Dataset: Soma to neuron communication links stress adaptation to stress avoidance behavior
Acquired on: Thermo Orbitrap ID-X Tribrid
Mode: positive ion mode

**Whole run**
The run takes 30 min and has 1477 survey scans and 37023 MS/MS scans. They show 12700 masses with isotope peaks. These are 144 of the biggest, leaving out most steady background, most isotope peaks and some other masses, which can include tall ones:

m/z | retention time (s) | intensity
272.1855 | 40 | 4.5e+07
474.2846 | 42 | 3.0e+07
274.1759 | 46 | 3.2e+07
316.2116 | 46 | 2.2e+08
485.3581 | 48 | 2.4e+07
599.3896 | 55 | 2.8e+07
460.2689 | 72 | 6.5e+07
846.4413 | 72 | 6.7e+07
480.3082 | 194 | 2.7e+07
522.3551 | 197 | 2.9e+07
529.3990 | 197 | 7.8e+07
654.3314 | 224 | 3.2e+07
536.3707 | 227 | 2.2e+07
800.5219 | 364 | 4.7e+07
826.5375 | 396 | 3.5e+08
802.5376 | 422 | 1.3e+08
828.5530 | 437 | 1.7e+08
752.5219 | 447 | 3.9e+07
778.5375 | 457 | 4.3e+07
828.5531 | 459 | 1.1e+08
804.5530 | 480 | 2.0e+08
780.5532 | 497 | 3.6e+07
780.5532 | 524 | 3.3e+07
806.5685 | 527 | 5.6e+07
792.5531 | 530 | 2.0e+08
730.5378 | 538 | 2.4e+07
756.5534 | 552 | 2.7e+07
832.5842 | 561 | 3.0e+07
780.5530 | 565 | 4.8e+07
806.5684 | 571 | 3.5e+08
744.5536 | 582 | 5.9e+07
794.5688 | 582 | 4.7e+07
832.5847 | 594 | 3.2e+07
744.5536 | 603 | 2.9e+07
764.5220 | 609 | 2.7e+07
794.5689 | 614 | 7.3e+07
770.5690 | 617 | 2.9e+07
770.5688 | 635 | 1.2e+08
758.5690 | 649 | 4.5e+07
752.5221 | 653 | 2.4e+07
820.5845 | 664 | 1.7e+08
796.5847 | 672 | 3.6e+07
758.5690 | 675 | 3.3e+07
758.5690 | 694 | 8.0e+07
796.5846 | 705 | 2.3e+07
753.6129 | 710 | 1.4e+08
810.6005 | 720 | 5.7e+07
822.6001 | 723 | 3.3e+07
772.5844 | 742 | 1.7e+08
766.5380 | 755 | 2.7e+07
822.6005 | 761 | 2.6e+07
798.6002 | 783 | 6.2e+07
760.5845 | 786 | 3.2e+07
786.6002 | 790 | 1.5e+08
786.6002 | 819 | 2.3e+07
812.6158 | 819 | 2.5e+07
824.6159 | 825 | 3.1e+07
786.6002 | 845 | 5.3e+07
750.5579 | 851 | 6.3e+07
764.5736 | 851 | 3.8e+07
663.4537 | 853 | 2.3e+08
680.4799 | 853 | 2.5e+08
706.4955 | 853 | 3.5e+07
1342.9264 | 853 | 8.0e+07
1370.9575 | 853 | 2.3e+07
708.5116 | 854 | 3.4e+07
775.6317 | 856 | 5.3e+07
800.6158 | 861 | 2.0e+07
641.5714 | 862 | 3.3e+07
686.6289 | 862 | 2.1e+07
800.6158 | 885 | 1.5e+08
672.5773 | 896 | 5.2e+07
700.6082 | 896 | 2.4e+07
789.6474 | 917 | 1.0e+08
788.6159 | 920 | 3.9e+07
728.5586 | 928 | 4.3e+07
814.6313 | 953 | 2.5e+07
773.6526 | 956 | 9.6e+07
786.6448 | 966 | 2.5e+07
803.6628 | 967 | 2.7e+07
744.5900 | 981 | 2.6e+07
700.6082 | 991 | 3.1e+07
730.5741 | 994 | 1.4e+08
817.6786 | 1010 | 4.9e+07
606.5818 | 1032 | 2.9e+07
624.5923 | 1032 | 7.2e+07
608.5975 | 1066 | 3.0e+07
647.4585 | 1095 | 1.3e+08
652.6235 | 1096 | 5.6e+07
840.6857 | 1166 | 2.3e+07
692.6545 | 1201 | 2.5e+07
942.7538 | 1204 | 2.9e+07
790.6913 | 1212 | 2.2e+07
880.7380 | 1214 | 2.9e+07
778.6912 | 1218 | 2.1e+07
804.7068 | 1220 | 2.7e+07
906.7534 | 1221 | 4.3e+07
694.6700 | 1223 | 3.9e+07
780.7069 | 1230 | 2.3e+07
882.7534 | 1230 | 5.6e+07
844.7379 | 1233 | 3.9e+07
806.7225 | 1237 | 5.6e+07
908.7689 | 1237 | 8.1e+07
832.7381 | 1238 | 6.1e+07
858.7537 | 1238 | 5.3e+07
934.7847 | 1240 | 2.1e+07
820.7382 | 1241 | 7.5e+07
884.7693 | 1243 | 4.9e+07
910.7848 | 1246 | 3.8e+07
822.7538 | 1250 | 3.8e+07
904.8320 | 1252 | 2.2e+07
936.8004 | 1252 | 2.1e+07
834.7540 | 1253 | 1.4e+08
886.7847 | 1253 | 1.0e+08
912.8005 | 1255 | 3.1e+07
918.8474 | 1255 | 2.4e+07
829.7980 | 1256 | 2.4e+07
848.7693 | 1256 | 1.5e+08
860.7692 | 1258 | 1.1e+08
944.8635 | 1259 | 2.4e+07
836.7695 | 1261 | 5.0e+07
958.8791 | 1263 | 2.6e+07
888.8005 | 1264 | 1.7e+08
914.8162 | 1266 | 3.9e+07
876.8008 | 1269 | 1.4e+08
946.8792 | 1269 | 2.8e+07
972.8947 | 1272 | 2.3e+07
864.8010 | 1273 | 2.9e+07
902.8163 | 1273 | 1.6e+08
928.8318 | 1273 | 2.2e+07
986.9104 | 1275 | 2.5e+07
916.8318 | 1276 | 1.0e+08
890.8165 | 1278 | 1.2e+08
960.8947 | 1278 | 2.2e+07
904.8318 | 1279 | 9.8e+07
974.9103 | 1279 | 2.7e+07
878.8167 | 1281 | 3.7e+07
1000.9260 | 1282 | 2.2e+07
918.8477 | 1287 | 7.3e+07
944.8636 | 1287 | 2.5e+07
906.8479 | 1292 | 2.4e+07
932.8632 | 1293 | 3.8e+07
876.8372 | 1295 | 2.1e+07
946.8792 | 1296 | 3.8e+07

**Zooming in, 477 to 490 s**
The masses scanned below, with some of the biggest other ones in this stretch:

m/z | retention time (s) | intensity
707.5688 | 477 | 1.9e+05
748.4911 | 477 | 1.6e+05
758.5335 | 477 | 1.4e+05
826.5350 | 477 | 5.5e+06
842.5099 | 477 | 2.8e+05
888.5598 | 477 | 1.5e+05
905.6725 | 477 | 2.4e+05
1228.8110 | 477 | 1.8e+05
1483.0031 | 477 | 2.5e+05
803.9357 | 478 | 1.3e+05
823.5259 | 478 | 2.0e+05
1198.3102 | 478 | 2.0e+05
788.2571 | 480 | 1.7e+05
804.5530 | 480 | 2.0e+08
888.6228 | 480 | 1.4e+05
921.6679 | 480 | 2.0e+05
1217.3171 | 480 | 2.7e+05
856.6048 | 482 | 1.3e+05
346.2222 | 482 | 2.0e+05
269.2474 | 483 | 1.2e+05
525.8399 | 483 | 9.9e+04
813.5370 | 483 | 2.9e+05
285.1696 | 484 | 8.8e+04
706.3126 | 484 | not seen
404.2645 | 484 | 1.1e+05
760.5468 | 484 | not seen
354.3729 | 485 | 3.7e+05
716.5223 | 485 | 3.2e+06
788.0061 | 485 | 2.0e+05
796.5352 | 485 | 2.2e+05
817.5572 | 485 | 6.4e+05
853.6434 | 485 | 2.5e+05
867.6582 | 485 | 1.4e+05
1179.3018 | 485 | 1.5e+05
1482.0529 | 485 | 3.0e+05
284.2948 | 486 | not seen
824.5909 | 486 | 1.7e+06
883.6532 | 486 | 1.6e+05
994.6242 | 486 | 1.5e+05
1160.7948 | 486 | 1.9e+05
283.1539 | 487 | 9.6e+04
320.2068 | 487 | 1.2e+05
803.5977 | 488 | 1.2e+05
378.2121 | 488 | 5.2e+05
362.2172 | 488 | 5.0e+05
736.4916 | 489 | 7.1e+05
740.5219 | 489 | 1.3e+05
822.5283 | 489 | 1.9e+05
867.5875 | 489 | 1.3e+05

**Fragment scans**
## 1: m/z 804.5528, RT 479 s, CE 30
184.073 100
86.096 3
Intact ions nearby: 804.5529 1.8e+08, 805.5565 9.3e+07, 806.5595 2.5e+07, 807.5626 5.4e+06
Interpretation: Lipid PC 38:7 (C46H78NO8P, [M+H]+); chains and positions are not fixed.
Peak formulas, by exact mass: 184.073 C5H15NO4P+

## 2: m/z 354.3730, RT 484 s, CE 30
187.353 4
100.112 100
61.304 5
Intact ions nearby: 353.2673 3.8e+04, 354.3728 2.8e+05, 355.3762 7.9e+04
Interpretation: Ion formula probably C23H48NO+. A better scan would help confirm this.
Peak formulas, by exact mass: 100.112 C6H14N+

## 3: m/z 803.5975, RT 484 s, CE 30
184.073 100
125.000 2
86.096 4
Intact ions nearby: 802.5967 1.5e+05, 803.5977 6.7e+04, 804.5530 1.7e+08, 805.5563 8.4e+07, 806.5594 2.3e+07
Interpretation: Probably PC 36:2;O, C44H84NO9P, as [M+H]+. What was isolated is the M+1 isotope of that ion. The spectrum may be mixed.

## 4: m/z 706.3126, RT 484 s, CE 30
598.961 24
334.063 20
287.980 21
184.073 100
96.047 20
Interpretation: Tentative formulas, best first: C36H49N3NaO8S+, score 0.16.

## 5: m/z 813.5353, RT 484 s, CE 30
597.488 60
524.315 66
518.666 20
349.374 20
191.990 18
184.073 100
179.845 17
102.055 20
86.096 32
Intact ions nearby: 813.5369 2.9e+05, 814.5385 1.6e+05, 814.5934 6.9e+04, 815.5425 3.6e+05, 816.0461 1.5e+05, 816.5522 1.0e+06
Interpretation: Small ions: 102.055 C4H8NO2+, 86.096 C5H12N+.

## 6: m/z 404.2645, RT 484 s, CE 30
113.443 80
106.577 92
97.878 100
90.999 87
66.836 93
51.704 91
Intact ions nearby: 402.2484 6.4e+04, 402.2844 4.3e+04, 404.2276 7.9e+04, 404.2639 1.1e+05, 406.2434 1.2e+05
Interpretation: Ion formula probably C20H38NO7+. Another ion of the same compound would help confirm this. Some main peaks are unassigned, so the spectrum may be mixed.

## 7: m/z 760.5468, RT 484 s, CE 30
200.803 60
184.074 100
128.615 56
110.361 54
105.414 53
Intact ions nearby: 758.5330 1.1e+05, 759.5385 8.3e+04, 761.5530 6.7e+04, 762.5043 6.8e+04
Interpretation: Ion formula probably C41H79NO9P+. A better scan would help confirm this. Some main peaks are unassigned, so the spectrum may be mixed.

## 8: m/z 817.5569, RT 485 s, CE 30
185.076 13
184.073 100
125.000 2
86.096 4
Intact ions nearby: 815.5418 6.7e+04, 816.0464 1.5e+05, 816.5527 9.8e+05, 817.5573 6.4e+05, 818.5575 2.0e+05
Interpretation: Ion formula probably C47H79NO8P+.

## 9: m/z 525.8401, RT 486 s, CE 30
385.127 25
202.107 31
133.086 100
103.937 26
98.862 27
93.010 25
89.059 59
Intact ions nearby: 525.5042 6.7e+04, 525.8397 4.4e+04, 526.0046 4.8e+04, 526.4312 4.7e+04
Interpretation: Small ions: 133.086 C6H13O3+, 89.059 C4H9O2+. Commonly read as 133.086 (polyethylene glycol unit), 89.059 (polyethylene glycol unit), though other structures fit. The spectrum may be mixed.

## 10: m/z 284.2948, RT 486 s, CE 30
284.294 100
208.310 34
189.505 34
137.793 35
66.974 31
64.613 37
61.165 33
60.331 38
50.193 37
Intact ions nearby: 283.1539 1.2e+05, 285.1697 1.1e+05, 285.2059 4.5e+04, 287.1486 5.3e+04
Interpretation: Ion formula probably C18H38NO+. May be an in-source fragment. Some main peaks are unassigned, so the spectrum may be mixed.

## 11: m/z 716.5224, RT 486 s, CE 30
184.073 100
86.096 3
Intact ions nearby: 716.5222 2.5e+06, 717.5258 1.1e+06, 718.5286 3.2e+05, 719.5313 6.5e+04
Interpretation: Ion C39H75NO8P+, likely [M+H]+ of C39H74NO8P; structure open. Likely class: Glycerophospholipids.
Peak formulas, by exact mass: 184.073 C5H15NO4P+

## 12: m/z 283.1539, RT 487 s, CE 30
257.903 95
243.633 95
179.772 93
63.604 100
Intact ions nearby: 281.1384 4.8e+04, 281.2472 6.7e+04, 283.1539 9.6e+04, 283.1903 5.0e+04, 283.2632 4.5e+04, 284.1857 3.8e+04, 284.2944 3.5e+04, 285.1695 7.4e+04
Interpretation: Composition C15H23O5+; not identified further. A better scan would help confirm this. Some main peaks are unassigned, so the spectrum may be mixed.

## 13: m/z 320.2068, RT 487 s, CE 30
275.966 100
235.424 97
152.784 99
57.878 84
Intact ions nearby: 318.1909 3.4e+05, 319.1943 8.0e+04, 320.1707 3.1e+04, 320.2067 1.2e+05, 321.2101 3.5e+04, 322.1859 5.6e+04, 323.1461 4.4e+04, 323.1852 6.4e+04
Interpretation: Ion formula probably C15H30NO6+. Another ion of the same compound would help confirm this. Some main peaks are unassigned, so the spectrum may be mixed.

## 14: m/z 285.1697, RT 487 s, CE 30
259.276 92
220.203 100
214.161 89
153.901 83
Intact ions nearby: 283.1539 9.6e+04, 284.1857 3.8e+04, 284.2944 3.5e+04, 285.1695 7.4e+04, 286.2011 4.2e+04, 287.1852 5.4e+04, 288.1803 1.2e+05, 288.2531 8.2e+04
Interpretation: Ion formula probably C15H25O5+. Another ion of the same compound would help confirm this. Some main peaks are unassigned, so the spectrum may be mixed.

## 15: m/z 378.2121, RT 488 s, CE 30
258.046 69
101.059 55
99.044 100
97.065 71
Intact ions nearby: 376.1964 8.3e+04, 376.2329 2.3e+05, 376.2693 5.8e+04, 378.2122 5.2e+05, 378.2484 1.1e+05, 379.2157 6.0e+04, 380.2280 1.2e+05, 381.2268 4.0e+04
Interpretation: Ion formula probably C17H32NO8+. A better scan would help confirm this.
Peak formulas, by exact mass: 97.065 C6H9O+; 99.044 C5H7O2+; 101.059 C5H9O2+

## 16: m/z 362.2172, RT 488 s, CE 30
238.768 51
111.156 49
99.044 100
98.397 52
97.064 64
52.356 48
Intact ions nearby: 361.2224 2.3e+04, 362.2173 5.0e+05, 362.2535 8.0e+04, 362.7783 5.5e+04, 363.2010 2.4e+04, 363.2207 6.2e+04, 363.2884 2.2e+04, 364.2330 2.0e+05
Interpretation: Ion formula probably C17H32NO7+. Some main peaks are unassigned, so the spectrum may be mixed.

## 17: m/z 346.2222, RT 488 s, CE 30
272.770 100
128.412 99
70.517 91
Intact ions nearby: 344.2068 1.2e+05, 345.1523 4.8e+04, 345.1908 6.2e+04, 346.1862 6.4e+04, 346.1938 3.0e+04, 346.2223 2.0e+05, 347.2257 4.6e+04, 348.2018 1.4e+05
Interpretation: Ion formula probably C17H32NO6+. A better scan would help confirm this. Some main peaks are unassigned, so the spectrum may be mixed.

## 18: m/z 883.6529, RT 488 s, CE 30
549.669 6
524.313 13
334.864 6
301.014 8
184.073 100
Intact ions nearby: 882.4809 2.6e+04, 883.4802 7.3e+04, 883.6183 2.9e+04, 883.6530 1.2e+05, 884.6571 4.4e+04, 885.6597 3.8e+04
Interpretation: Ion formula probably C49H92N2O9P+.
Peak formulas, by exact mass: 184.073 C5H15NO4P+; 524.313 C28H47NO6P+

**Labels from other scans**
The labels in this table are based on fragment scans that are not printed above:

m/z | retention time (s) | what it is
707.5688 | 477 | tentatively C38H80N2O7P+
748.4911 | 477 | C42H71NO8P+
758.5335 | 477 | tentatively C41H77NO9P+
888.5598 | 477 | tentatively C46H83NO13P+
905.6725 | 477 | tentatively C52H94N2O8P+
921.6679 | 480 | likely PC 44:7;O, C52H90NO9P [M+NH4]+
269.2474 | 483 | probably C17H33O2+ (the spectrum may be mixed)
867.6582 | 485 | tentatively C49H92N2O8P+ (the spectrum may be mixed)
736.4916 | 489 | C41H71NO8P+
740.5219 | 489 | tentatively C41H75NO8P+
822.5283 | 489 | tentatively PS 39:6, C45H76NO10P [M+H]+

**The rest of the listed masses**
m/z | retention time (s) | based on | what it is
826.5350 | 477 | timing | probably [M+Na]+ of the molecule that gives 804.5530 (PC 38:7)
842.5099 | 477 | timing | probably [M+K]+ of the molecule that gives 804.5530 (PC 38:7)
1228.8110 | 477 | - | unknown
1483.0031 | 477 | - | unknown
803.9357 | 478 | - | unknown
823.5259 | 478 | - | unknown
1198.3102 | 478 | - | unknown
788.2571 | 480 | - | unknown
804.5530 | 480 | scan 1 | PC 38:7, C46H78NO8P [M+H]+
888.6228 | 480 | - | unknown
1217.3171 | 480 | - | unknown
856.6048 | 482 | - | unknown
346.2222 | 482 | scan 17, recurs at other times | tentatively C17H32NO6+ (the spectrum may be mixed) (perhaps background, or a peak's tail)
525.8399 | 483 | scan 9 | unknown
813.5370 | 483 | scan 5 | unknown
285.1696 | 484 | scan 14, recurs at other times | tentatively C15H25O5+ (the spectrum may be mixed) (perhaps background, or a peak's tail)
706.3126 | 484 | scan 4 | unknown
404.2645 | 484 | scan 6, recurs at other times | tentatively C20H38NO7+ (the spectrum may be mixed) (perhaps background, or a peak's tail)
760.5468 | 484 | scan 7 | tentatively C41H79NO9P+ (the spectrum may be mixed) (not in the survey scan, so doubtful)
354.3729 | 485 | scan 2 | tentatively C23H48NO+
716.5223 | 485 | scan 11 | probably C39H74NO8P [M+H]+
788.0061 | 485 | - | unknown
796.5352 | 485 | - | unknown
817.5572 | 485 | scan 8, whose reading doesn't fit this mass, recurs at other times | unknown (perhaps background, or a peak's tail)
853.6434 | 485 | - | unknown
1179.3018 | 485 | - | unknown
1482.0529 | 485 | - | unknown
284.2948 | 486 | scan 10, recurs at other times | tentatively C18H38NO+ (the spectrum may be mixed) (not in the survey scan, so doubtful) (perhaps background, or a peak's tail)
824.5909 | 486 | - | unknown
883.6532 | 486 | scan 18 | tentatively C49H92N2O9P+
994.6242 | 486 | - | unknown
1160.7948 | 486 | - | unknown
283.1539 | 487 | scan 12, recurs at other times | probably C15H23O5+ (the spectrum may be mixed) (perhaps background, or a peak's tail)
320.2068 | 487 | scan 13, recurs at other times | tentatively C15H30NO6+ (the spectrum may be mixed) (perhaps background, or a peak's tail)
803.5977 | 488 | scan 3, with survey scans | probably an isotope peak of 802.5961
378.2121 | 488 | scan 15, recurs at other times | tentatively C17H32NO8+ (perhaps background, or a peak's tail)
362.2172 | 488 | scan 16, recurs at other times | tentatively C17H32NO7+ (the spectrum may be mixed) (perhaps background, or a peak's tail)
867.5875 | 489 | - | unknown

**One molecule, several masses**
- At 480 s, 3 masses probably come from one molecule, PC 38:7 (C46H78NO8P): 804.5530 [M+H]+, 826.5350 [M+Na]+ and 842.5099 [M+K]+.